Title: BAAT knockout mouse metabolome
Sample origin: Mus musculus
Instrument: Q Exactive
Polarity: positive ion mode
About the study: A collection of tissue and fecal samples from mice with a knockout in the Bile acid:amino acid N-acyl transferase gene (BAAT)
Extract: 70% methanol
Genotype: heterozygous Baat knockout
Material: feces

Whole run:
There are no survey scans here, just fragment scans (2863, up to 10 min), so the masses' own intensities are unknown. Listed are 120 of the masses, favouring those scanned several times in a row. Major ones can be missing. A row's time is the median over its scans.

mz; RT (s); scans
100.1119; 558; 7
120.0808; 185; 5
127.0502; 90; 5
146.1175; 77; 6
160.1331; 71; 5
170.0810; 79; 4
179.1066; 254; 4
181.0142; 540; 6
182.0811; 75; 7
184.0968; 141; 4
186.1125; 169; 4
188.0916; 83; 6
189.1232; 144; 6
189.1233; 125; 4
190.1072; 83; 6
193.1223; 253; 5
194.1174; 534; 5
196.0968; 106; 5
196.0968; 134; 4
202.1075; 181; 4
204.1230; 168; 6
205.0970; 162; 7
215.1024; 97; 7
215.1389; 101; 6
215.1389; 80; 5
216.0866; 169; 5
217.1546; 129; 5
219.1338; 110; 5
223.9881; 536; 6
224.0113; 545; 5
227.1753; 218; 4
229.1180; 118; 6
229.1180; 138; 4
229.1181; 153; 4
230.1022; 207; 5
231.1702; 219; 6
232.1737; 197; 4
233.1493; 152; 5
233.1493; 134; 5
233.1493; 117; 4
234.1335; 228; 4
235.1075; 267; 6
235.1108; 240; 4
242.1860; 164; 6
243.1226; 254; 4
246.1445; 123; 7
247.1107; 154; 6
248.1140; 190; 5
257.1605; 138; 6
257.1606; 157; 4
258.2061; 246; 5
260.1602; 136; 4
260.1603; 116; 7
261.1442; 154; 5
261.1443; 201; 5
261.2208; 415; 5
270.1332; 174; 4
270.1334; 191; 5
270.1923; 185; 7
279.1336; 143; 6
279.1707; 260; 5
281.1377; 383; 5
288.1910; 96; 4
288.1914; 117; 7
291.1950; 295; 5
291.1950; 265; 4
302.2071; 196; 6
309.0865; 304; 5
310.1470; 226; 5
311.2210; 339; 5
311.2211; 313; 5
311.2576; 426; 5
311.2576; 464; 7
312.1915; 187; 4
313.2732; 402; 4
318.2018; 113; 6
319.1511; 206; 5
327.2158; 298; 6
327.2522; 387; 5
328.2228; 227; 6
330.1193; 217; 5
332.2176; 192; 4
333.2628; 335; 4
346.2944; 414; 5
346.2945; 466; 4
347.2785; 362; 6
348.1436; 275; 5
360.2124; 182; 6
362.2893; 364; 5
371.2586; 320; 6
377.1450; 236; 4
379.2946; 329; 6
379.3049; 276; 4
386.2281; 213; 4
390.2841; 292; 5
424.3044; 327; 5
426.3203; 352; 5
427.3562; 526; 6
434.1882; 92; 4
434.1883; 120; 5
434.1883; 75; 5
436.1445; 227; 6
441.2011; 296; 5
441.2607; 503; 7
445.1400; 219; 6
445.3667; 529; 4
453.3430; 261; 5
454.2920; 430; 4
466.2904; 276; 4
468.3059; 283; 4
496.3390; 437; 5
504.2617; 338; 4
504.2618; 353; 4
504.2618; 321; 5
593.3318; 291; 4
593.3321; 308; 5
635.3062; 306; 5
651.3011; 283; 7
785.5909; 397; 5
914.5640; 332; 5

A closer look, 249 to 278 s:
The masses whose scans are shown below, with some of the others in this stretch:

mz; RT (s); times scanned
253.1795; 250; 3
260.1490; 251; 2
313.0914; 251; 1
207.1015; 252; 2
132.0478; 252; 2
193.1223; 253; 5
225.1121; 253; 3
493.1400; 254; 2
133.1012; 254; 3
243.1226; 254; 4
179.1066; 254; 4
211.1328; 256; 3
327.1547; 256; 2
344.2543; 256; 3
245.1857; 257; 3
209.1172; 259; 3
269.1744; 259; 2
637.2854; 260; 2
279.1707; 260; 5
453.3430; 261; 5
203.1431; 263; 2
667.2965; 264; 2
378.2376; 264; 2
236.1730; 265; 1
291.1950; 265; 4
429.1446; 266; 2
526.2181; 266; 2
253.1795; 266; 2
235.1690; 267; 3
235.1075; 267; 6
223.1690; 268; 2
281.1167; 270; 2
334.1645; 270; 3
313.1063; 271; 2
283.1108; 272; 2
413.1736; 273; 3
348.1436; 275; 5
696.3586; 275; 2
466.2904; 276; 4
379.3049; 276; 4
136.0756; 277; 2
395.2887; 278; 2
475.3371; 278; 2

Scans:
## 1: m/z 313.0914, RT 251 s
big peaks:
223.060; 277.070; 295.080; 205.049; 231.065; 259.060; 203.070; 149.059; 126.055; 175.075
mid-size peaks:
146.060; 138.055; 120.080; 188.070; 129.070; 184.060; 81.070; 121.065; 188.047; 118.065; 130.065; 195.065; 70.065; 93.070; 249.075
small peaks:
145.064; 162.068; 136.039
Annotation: Neutral losses: H2O to 295.080, 2 H2O to 277.070, 3 H2O to 259.060. Fragments with one fitting formula: 138.055 C7H8NO2+, 130.065 C9H8N+, 126.055 C6H8NO2+, 121.065 C8H9O+, 120.080 C8H10N+, 118.065 C8H8N+, 93.070 C7H9+, 81.070 C6H9+, 70.065 C4H8N+. No confident formula. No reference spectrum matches.

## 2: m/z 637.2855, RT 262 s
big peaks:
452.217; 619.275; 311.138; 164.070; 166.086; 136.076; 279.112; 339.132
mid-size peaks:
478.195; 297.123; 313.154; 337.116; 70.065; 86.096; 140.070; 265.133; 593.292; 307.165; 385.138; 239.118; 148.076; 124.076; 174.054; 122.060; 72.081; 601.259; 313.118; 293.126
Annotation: Likely formula C33H40N4O9 ([M+H]+, ion C33H41N4O9+). Estimated probability 0.93. Class: Tetrapyrroles and derivatives.
Ranked candidates for C33H40N4O9 [M+H]+:
  CC1=C(CCC(=O)O)C(=Cc2[nH]c(CC3NC(=O)C(C(O)CO)=C3C)c(C)c2CCC(=O)O)N=C1C=C1NC(=O)C(C)=C1CCO (in silico) 6%
  Cc1c(C=O)[nH]c(Cc2[nH]c3c(c2C)C(=O)C(C(=O)O)C3c2[nH]c(CC3NC(=O)C(CO)C3C)c(C)c2CCC(=O)O)c1CCO (in silico) 5%
  something else 89%
Peak formulas, by exact mass:
  619.275 C33H39N4O8+ (loss of H2O)
  478.195 C26H28N3O6+ (loss of C7H13NO3)
  452.217 C25H30N3O5+ (loss of C8H11NO4)
  385.138 C20H21N2O6+
  339.132 C19H19N2O4+
  337.116 C19H17N2O4+
  313.154 C18H21N2O3+
  313.118 C17H17N2O4+
  311.138 C18H19N2O3+
  307.165 C16H23N2O4+
  297.123 C17H17N2O3+
  293.126 C15H19NO5+•
  279.112 C17H15N2O2+
  265.133 C17H17N2O+
  239.118 C15H15N2O+
  174.054 C10H8NO2+
  166.086 C9H12NO2+
  164.070 C9H10NO2+
  148.076 C9H10NO+
  140.070 C7H10NO2+
  136.076 C8H10NO+
  124.076 C7H10NO+
  122.060 C7H8NO+
  86.096 C5H12N+
  72.081 C4H10N+
  70.065 C4H8N+

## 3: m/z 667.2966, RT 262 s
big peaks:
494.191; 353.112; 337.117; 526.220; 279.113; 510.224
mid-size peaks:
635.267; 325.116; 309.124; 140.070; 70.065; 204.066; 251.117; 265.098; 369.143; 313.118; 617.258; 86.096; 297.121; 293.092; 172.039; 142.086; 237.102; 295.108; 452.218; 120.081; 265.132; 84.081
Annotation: Likely formula C34H42N4O10 ([M+H]+, ion C34H43N4O10+). Estimated probability 0.92.
Peak formulas, by exact mass:
  635.267 C33H39N4O9+ (loss of CH4O)
  617.258 C33H37N4O8+
  510.224 C27H32N3O7+ (loss of C7H11NO3)
  494.191 C26H28N3O7+ (loss of C8H15NO3)
  452.218 C25H30N3O5+
  369.143 C20H21N2O5+
  353.112 C19H17N2O5+
  337.117 C19H17N2O4+
  325.116 C18H17N2O4+
  313.118 C17H17N2O4+
  309.124 C18H17N2O3+
  297.121 C14H19NO6+•
  295.108 C17H15N2O3+
  293.092 C17H13N2O3+
  279.113 C17H15N2O2+
  265.132 C17H17N2O+
  265.098 C16H13N2O2+
  251.117 C16H15N2O+
  237.102 C15H13N2O+
  204.066 C11H10NO3+
  172.039 C10H6NO2+
  142.086 C7H12NO2+
  140.070 C7H10NO2+
  120.081 C8H10N+
  86.096 C5H12N+
  84.081 C5H10N+
  70.065 C4H8N+

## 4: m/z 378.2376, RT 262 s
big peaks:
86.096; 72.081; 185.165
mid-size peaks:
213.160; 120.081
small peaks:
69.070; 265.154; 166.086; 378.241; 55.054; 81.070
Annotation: Likely formula C20H31N3O4 ([M+H]+, ion C20H32N3O4+). Estimated probability 1.00. Class: Polypeptides.
Ranked candidates for C20H31N3O4 [M+H]+:
  Ile-Val-Phe, CCC(C)C(N)C(=O)NC(C(=O)NC(Cc1ccccc1)C(=O)O)C(C)C 44%
  Leu-Val-Phe, CC(C)CC(N)C(=O)NC(C(=O)NC(Cc1ccccc1)C(=O)O)C(C)C 4%
  Val-Ile-Phe, CCC(C)C(NC(=O)C(N)C(C)C)C(=O)NC(Cc1ccccc1)C(=O)O 3%
  something else 49%
Peak formulas, by exact mass:
  378.241 precursor
  265.154 C14H21N2O3+ (loss of C6H11NO)
  213.160 C11H21N2O2+ (loss of C9H11NO2)
  185.165 C10H21N2O+ (loss of C10H11NO3)
  166.086 C9H12NO2+
  120.081 C8H10N+
  86.096 C5H12N+
  72.081 C4H10N+
  69.070 C5H9+

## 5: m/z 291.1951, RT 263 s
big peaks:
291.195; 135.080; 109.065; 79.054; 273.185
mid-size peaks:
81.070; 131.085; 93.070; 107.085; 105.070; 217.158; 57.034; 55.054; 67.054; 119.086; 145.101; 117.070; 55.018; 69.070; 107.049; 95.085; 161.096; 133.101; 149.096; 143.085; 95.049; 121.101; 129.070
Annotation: Level 3: related to FA 18:4;O, with -H2 (-2.0157 Da). 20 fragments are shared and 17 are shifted. Ion C18H27O3+, neutral C18H26O3. Likely change: two fewer hydrogens (one more ring or double bond). The scaffold is a hypothesis.
Peak formulas, by exact mass:
  291.195 precursor
  273.185 C18H25O2+ (loss of H2O)
  161.096 C11H13O+ (loss of C7H14O2)
  149.096 C10H13O+ (loss of C8H14O2)
  145.101 C11H13+ (loss of C7H14O3)
  143.085 C11H11+ (loss of C7H16O3)
  135.080 C9H11O+ (loss of C9H16O2)
  133.101 C10H13+ (loss of C8H14O3)
  131.085 C10H11+ (loss of C8H16O3)
  129.070 C10H9+ (loss of C8H18O3)
  121.101 C9H13+ (loss of C9H14O3)
  119.086 C9H11+ (loss of C9H16O3)
  117.070 C9H9+ (loss of C9H18O3)
  109.065 C7H9O+ (loss of C11H18O2)
  107.085 C8H11+ (loss of C10H16O3)
  107.049 C7H7O+ (loss of C11H20O2)
  105.070 C8H9+ (loss of C10H18O3)
  95.085 C7H11+ (loss of C11H16O3)
  95.049 C6H7O+ (loss of C12H20O2)
  93.070 C7H9+ (loss of C11H18O3)
  81.070 C6H9+
  79.054 C6H7+
  69.070 C5H9+
  67.054 C5H7+
  55.054 C4H7+
  55.018 C3H3O+

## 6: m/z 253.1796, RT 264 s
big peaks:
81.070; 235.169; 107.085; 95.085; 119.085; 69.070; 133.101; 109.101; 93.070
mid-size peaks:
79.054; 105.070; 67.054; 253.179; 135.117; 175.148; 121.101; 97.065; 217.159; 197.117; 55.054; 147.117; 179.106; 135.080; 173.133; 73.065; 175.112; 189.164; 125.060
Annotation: Ion formula C15H25O3+; adduct and structure open. Estimated probability 1.00.
Peak formulas, by exact mass:
  253.179 precursor
  235.169 C15H23O2+ (loss of H2O)
  217.159 C15H21O+ (loss of 2 H2O)
  197.117 C11H17O3+ (loss of C4H8)
  189.164 C14H21+ (loss of CH2O2 + H2O)
  179.106 C11H15O2+ (loss of C4H10O)
  175.148 C13H19+ (loss of C2H6O3)
  175.112 C12H15O+
  173.133 C13H17+
  147.117 C11H15+ (loss of C4H10O3)
  135.117 C10H15+ (loss of C5H10O3)
  135.080 C9H11O+ (loss of C6H14O2)
  133.101 C10H13+ (loss of C5H12O3)
  125.060 C7H9O2+ (loss of C8H16O)
  121.101 C9H13+ (loss of C6H12O3)
  119.085 C9H11+ (loss of C6H14O3)
  109.101 C8H13+ (loss of C7H12O3)
  107.085 C8H11+ (loss of C7H14O3)
  105.070 C8H9+ (loss of C7H16O3)
  97.065 C6H9O+ (loss of C9H16O2)
  95.085 C7H11+ (loss of C8H14O3)
  93.070 C7H9+ (loss of C8H16O3)
  81.070 C6H9+ (loss of C9H16O3)
  79.054 C6H7+ (loss of C9H18O3)
  73.065 C4H9O+ (loss of C11H16O2)
  69.070 C5H9+ (loss of C10H16O3)
  67.054 C5H7+ (loss of C10H18O3)
  55.054 C4H7+ (loss of C11H18O3)

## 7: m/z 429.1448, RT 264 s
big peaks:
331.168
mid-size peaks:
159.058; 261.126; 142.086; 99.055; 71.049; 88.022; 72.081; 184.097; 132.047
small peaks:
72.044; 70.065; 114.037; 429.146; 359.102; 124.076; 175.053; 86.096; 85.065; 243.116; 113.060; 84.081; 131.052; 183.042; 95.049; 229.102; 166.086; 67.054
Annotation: Likely formula C15H29N2O8PS ([M+H]+, ion C15H30N2O8PS+). Estimated probability 0.97. Class: Carboxylic acids and derivatives.
Ranked candidates for C15H29N2O8PS [M+H]+:
  butanoyl-4'-phosphopantetheine, CCCC(=O)SCCNC(=O)CCNC(=O)C(O)C(C)(C)COP(=O)(O)O 48%
  something else 52%
Peak formulas, by exact mass:
  429.146 precursor
  359.102 C11H24N2O7PS+ (loss of C4H6O)
  331.168 C15H27N2O4S+ (loss of H3PO4)
  261.126 C11H21N2O3S+ (loss of C4H9O5P)
  243.116 C11H19N2O2S+ (loss of C4H11O6P)
  184.097 C9H14NO3+
  159.058 C6H11N2OS+
  142.086 C7H12NO2+
  132.047 C5H10NOS+
  124.076 C7H10NO+
  114.037 C5H8NS+
  99.055 C4H7N2O+
  88.022 C3H6NS+
  86.096 C5H12N+
  85.065 C5H9O+
  72.081 C4H10N+
  72.044 C3H6NO+
  71.049 C4H7O+
  70.065 C4H8N+

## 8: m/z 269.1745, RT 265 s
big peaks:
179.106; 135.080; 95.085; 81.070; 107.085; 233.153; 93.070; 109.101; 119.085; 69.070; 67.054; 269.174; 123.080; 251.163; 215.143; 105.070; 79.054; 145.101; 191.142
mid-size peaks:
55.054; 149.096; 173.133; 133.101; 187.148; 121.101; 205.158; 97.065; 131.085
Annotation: Ion formula C15H25O4+; adduct and structure open. Estimated probability 1.00.
Peak formulas, by exact mass:
  269.174 precursor
  251.163 C15H23O3+ (loss of H2O)
  233.153 C15H21O2+ (loss of 2 H2O)
  215.143 C15H19O+ (loss of 3 H2O)
  205.158 C14H21O+ (loss of CH2O2 + H2O)
  191.142 C13H19O+ (loss of C2H6O3)
  187.148 C14H19+
  179.106 C11H15O2+ (loss of C4H10O2)
  173.133 C13H17+
  149.096 C10H13O+ (loss of C5H12O3)
  145.101 C11H13+
  135.080 C9H11O+ (loss of C6H14O3)
  133.101 C10H13+ (loss of C5H12O4)
  131.085 C10H11+
  123.080 C8H11O+ (loss of C7H14O3)
  121.101 C9H13+ (loss of C6H12O4)
  119.085 C9H11+ (loss of C6H14O4)
  109.101 C8H13+ (loss of C7H12O4)
  107.085 C8H11+ (loss of C7H14O4)
  105.070 C8H9+ (loss of C7H16O4)
  97.065 C6H9O+ (loss of C9H16O3)
  95.085 C7H11+ (loss of C8H14O4)
  93.070 C7H9+ (loss of C8H16O4)
  81.070 C6H9+ (loss of C9H16O4)
  79.054 C6H7+ (loss of C9H18O4)
  69.070 C5H9+
  67.054 C5H7+
  55.054 C4H7+

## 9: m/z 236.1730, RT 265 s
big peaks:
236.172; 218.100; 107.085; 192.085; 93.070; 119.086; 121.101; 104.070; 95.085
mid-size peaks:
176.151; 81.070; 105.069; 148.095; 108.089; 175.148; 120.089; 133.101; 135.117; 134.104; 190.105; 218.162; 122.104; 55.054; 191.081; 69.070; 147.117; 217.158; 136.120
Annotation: Ion formula probably C15H23O2+. The selected precursor is its M+1 isotope peak.

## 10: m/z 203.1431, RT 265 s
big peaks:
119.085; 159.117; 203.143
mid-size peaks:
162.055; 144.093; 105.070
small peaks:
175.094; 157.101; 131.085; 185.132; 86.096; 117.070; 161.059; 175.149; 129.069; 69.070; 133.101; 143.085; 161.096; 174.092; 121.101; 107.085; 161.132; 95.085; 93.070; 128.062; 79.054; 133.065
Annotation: Ion formula C14H19O+; adduct and structure open. Estimated probability 0.99.
Peak formulas, by exact mass:
  203.143 precursor
  185.132 C14H17+ (loss of H2O)
  159.117 C12H15+ (loss of C2H4O)
  157.101 C12H13+ (loss of C2H6O)
  144.093 C11H12+•
  131.085 C10H11+ (loss of C4H8O)
  119.085 C9H11+ (loss of C5H8O)
  105.070 C8H9+ (loss of C6H10O)

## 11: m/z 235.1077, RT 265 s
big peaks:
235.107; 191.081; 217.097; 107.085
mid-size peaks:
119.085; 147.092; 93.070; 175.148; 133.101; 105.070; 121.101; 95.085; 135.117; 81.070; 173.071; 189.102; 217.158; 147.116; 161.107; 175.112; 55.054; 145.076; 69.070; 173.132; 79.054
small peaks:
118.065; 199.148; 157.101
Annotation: Ion formula probably C12H15N2O3+. Estimated probability 0.88.
Peak formulas, by exact mass:
  235.107 precursor
  217.097 C12H13N2O2+ (loss of H2O)
  191.081 C10H11N2O2+ (loss of C2H4O)
  189.102 C11H13N2O+ (loss of CH2O2)
  173.071 C10H9N2O+ (loss of C2H6O2)
  161.107 C10H13N2+ (loss of C2H2O3)
  147.116 C11H15+ (loss of CN2O3)
  147.092 C9H11N2+ (loss of C3H4O3)
  145.076 C9H9N2+ (loss of C3H6O3)
  135.117 C10H15+ (loss of C2N2O3)
  133.101 C10H13+ (loss of C2H2N2O3)
  121.101 C9H13+ (loss of C3H2N2O3)
  119.085 C9H11+ (loss of C3H4N2O3)
  118.065 C8H8N+ (loss of C4H7NO3)
  107.085 C8H11+ (loss of C4H4N2O3)
  105.070 C8H9+ (loss of C4H6N2O3)
  95.085 C7H11+ (loss of C5H4N2O3)
  93.070 C7H9+ (loss of C5H6N2O3)
  81.070 C6H9+ (loss of C6H6N2O3)
  79.054 C6H7+ (loss of C6H8N2O3)
  69.070 C5H9+ (loss of C7H6N2O3)
  55.054 C4H7+ (loss of C8H8N2O3)

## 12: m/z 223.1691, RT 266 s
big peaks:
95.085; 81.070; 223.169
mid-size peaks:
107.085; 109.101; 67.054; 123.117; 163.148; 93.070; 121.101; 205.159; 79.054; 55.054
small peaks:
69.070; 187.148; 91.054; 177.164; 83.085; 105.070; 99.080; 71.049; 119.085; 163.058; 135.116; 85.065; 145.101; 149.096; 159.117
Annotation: Ion formula C14H23O2+; adduct and structure open. Estimated probability 1.00.
Peak formulas, by exact mass:
  223.169 precursor
  205.159 C14H21O+ (loss of H2O)
  187.148 C14H19+ (loss of 2 H2O)
  177.164 C13H21+ (loss of CH2O2)
  163.148 C12H19+ (loss of C2H4O2)
  123.117 C9H15+ (loss of C5H8O2)
  121.101 C9H13+ (loss of C5H10O2)
  109.101 C8H13+ (loss of C6H10O2)
  107.085 C8H11+ (loss of C6H12O2)
  105.070 C8H9+ (loss of C6H14O2)
  95.085 C7H11+ (loss of C7H12O2)
  93.070 C7H9+ (loss of C7H14O2)
  91.054 C7H7+ (loss of C7H16O2)
  83.085 C6H11+ (loss of C8H12O2)
  81.070 C6H9+ (loss of C8H14O2)
  79.054 C6H7+ (loss of C8H16O2)
  69.070 C5H9+ (loss of C9H14O2)
  67.054 C5H7+ (loss of C9H16O2)
  55.054 C4H7+ (loss of C10H16O2)

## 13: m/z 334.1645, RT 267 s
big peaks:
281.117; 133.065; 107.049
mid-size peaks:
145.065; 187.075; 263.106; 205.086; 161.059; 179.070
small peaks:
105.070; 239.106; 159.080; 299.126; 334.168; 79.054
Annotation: Ion formula C18H24NO5+; adduct and structure open. Estimated probability 1.00.
Peak formulas, by exact mass:
  334.168 precursor
  281.117 C18H17O3+ (loss of 2 H2O + NH3)
  263.106 C18H15O2+
  239.106 C16H15O2+
  205.086 C12H13O3+ (loss of C6H11NO2)
  187.075 C12H11O2+ (loss of C6H13NO3)
  179.070 C10H11O3+ (loss of C8H13NO2)
  161.059 C10H9O2+ (loss of C8H15NO3)
  145.065 C10H9O+ (loss of C8H15NO4)
  133.065 C9H9O+
  107.049 C7H7O+
  105.070 C8H9+

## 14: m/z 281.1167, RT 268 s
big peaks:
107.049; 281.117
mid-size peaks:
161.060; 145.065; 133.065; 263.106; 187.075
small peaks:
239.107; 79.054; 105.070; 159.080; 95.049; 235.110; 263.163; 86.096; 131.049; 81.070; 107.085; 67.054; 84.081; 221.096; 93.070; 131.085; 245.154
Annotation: Ion formula C18H17O3+; adduct and structure open. Estimated probability 0.99.
Peak formulas, by exact mass:
  281.117 precursor
  263.106 C18H15O2+ (loss of H2O)
  239.107 C16H15O2+ (loss of C2H2O)
  187.075 C12H11O2+ (loss of C6H6O)
  161.060 C10H9O2+ (loss of C8H8O)
  159.080 C11H11O+ (loss of C7H6O2)
  145.065 C10H9O+ (loss of C8H8O2)
  133.065 C9H9O+ (loss of C9H8O2)
  107.049 C7H7O+ (loss of C11H10O2)
  105.070 C8H9+ (loss of C10H8O3)
  95.049 C6H7O+ (loss of C12H10O2)
  79.054 C6H7+

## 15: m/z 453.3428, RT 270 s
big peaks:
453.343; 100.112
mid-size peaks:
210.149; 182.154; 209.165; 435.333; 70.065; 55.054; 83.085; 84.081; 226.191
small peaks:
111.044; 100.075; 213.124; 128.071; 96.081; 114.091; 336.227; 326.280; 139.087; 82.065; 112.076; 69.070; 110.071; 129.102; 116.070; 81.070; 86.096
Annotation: Ion formula C24H45N4O4+; adduct and structure open. Estimated probability 0.99.
Peak formulas, by exact mass:
  453.343 precursor
  435.333 C24H43N4O3+ (loss of H2O)
  336.227 C18H30N3O3+ (loss of C6H15NO)
  326.280 C18H36N3O2+ (loss of C6H9NO2)
  226.191 C12H24N3O+
  213.124 C10H17N2O3+
  210.149 C12H20NO2+
  209.165 C12H21N2O+
  182.154 C11H20NO+
  139.087 C7H11N2O+
  129.102 C6H13N2O+
  128.071 C6H10NO2+
  116.070 C5H10NO2+
  114.091 C6H12NO+
  112.076 C6H10NO+
  111.044 C6H7O2+
  110.071 C5H8N3+
  100.112 C6H14N+
  100.075 C5H10NO+
  96.081 C6H10N+
  84.081 C5H10N+
  83.085 C6H11+
  82.065 C5H8N+
  81.070 C6H9+
  70.065 C4H8N+
  69.070 C5H9+
  55.054 C4H7+

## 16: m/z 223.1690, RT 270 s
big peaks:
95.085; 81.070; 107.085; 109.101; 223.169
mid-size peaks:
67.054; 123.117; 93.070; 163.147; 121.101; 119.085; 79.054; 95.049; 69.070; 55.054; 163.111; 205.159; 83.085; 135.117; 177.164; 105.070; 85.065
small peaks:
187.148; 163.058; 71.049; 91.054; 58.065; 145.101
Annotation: Ion formula C14H23O2+; adduct and structure open. Estimated probability 1.00.
Peak formulas, by exact mass:
  223.169 precursor
  205.159 C14H21O+ (loss of H2O)
  187.148 C14H19+ (loss of 2 H2O)
  177.164 C13H21+ (loss of CH2O2)
  163.147 C12H19+ (loss of C2H4O2)
  163.111 C11H15O+ (loss of C3H8O)
  145.101 C11H13+
  135.117 C10H15+ (loss of C4H8O2)
  123.117 C9H15+ (loss of C5H8O2)
  121.101 C9H13+ (loss of C5H10O2)
  119.085 C9H11+ (loss of C5H12O2)
  109.101 C8H13+ (loss of C6H10O2)
  107.085 C8H11+ (loss of C6H12O2)
  105.070 C8H9+ (loss of C6H14O2)
  95.085 C7H11+ (loss of C7H12O2)
  95.049 C6H7O+ (loss of C8H16O)
  93.070 C7H9+ (loss of C7H14O2)
  91.054 C7H7+ (loss of C7H16O2)
  85.065 C5H9O+ (loss of C9H14O)
  83.085 C6H11+ (loss of C8H12O2)
  81.070 C6H9+ (loss of C8H14O2)
  79.054 C6H7+ (loss of C8H16O2)
  71.049 C4H7O+ (loss of C10H16O)
  69.070 C5H9+ (loss of C9H14O2)
  67.054 C5H7+ (loss of C9H16O2)
  55.054 C4H7+ (loss of C10H16O2)

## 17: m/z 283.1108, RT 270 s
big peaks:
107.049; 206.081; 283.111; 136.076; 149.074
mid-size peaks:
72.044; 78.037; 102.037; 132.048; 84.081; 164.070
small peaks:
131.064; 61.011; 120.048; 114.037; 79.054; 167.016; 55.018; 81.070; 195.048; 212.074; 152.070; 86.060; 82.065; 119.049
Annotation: Likely formula C13H18N2O3S ([M+H]+, ion C13H19N2O3S+). Estimated probability 0.99.
Ranked candidates for C13H18N2O3S [M+H]+:
  O=C(CCN=C(O)Cc1ccc(O)cc1)NCCS (in silico) 12%
  something else 88%
Peak formulas, by exact mass:
  283.111 precursor
  206.081 C11H12NO3+ (loss of C2H7NS)
  164.070 C9H10NO2+ (loss of C4H9NOS)
  149.074 C5H13N2OS+ (loss of C8H6O2)
  136.076 C8H10NO+ (loss of C5H9NO2S)
  132.048 C5H10NOS+ (loss of C8H9NO2)
  131.064 C5H11N2S+ (loss of C8H8O3)
  120.048 C4H10NOS+ (loss of C9H9NO2)
  114.037 C5H8NS+ (loss of C8H11NO3)
  107.049 C7H7O+ (loss of C6H12N2O2S)
  102.037 C4H8NS+ (loss of C9H11NO3)
  84.081 C5H10N+ (loss of C8H9NO3S)
  78.037 C2H8NS+
  72.044 C3H6NO+
  61.011 C2H5S+

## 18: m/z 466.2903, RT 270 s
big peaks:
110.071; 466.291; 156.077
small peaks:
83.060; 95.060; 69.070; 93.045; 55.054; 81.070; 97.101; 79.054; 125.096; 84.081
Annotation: Ion formula probably C24H40N3O6+. Estimated probability 0.64. Class: Carboxylic acids and derivatives.
Peak formulas, by exact mass:
  466.291 precursor
  156.077 C6H10N3O2+
  110.071 C5H8N3+
  95.060 C5H7N2+
  93.045 C5H5N2+
  83.060 C4H7N2+
  69.070 C5H9+

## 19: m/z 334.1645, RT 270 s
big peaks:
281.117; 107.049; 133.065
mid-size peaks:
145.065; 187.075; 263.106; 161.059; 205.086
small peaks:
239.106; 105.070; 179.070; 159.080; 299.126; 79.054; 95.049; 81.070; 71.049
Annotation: Likely formula C18H20O5 ([M+NH4]+, ion C18H24NO5+). Estimated probability 0.99.
Peak formulas, by exact mass:
  281.117 C18H17O3+ (loss of 2 H2O + NH3)
  263.106 C18H15O2+
  239.106 C16H15O2+
  205.086 C12H13O3+ (loss of C6H11NO2)
  187.075 C12H11O2+ (loss of C6H13NO3)
  179.070 C10H11O3+ (loss of C8H13NO2)
  161.059 C10H9O2+ (loss of C8H15NO3)
  145.065 C10H9O+ (loss of C8H15NO4)
  133.065 C9H9O+
  107.049 C7H7O+
  105.070 C8H9+

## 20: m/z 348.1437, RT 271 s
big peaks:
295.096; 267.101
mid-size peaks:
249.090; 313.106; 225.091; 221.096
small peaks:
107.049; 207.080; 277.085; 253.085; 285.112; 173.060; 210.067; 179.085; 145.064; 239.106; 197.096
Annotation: Ion formula C18H22NO6+; adduct and structure open. Estimated probability 0.99.
Peak formulas, by exact mass:
  313.106 C18H17O5+ (loss of H2O + NH3)
  295.096 C18H15O4+ (loss of 2 H2O + NH3)
  277.085 C18H13O3+
  267.101 C17H15O3+
  253.085 C16H13O3+
  249.090 C17H13O2+
  225.091 C15H13O2+ (loss of C3H9NO4)
  221.096 C16H13O+
  207.080 C15H11O+
  107.049 C7H7O+

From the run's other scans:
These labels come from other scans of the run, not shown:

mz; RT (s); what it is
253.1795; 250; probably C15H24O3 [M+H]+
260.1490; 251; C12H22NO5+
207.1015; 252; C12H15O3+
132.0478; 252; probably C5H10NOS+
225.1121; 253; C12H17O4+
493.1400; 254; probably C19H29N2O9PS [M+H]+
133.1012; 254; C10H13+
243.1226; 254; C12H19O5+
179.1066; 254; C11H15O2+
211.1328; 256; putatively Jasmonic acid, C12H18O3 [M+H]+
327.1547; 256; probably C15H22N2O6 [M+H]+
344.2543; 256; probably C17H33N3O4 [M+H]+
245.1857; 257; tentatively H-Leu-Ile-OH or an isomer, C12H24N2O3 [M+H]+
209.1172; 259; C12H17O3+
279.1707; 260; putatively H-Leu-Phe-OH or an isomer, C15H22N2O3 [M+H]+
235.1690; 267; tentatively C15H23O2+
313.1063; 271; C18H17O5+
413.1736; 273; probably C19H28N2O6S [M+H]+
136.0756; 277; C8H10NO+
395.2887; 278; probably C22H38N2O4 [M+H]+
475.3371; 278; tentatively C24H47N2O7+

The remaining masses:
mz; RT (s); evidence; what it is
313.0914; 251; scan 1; unknown
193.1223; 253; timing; probably [M+H-H2O]+ of the molecule that gives 211.1328 (putatively Jasmonic acid)
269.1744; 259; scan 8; C15H25O4+
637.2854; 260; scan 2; probably C33H40N4O9 [M+H]+
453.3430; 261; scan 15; C24H45N4O4+
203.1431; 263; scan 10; C14H19O+
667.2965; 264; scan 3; probably C34H42N4O10 [M+H]+
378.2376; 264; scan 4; probably C20H31N3O4 [M+H]+
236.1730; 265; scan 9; perhaps an isotope peak of C15H23O2+
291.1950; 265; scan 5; C18H27O3+
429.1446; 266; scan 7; probably C15H29N2O8PS [M+H]+
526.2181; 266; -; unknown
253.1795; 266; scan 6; C15H25O3+
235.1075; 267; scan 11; tentatively C12H15N2O3+
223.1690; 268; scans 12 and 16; C14H23O2+
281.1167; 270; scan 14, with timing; probably [M+H-2H2O]+ of the molecule that gives 334.1645 (C18H20O5)
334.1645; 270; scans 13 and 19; probably C18H20O5 [M+NH4]+
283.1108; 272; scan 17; probably C13H18N2O3S [M+H]+
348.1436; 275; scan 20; C18H22NO6+
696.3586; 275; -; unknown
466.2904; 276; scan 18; tentatively C24H40N3O6+
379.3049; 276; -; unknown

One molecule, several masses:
- At 256 s, 2 masses probably come from one molecule, putatively Jasmonic acid (C12H18O3): 211.1328 [M+H]+ and 193.1223 [M+H-H2O]+.
- At 270 s, 2 masses probably come from one molecule, C18H20O5: 334.1645 [M+NH4]+ and 281.1167 [M+H-2H2O]+.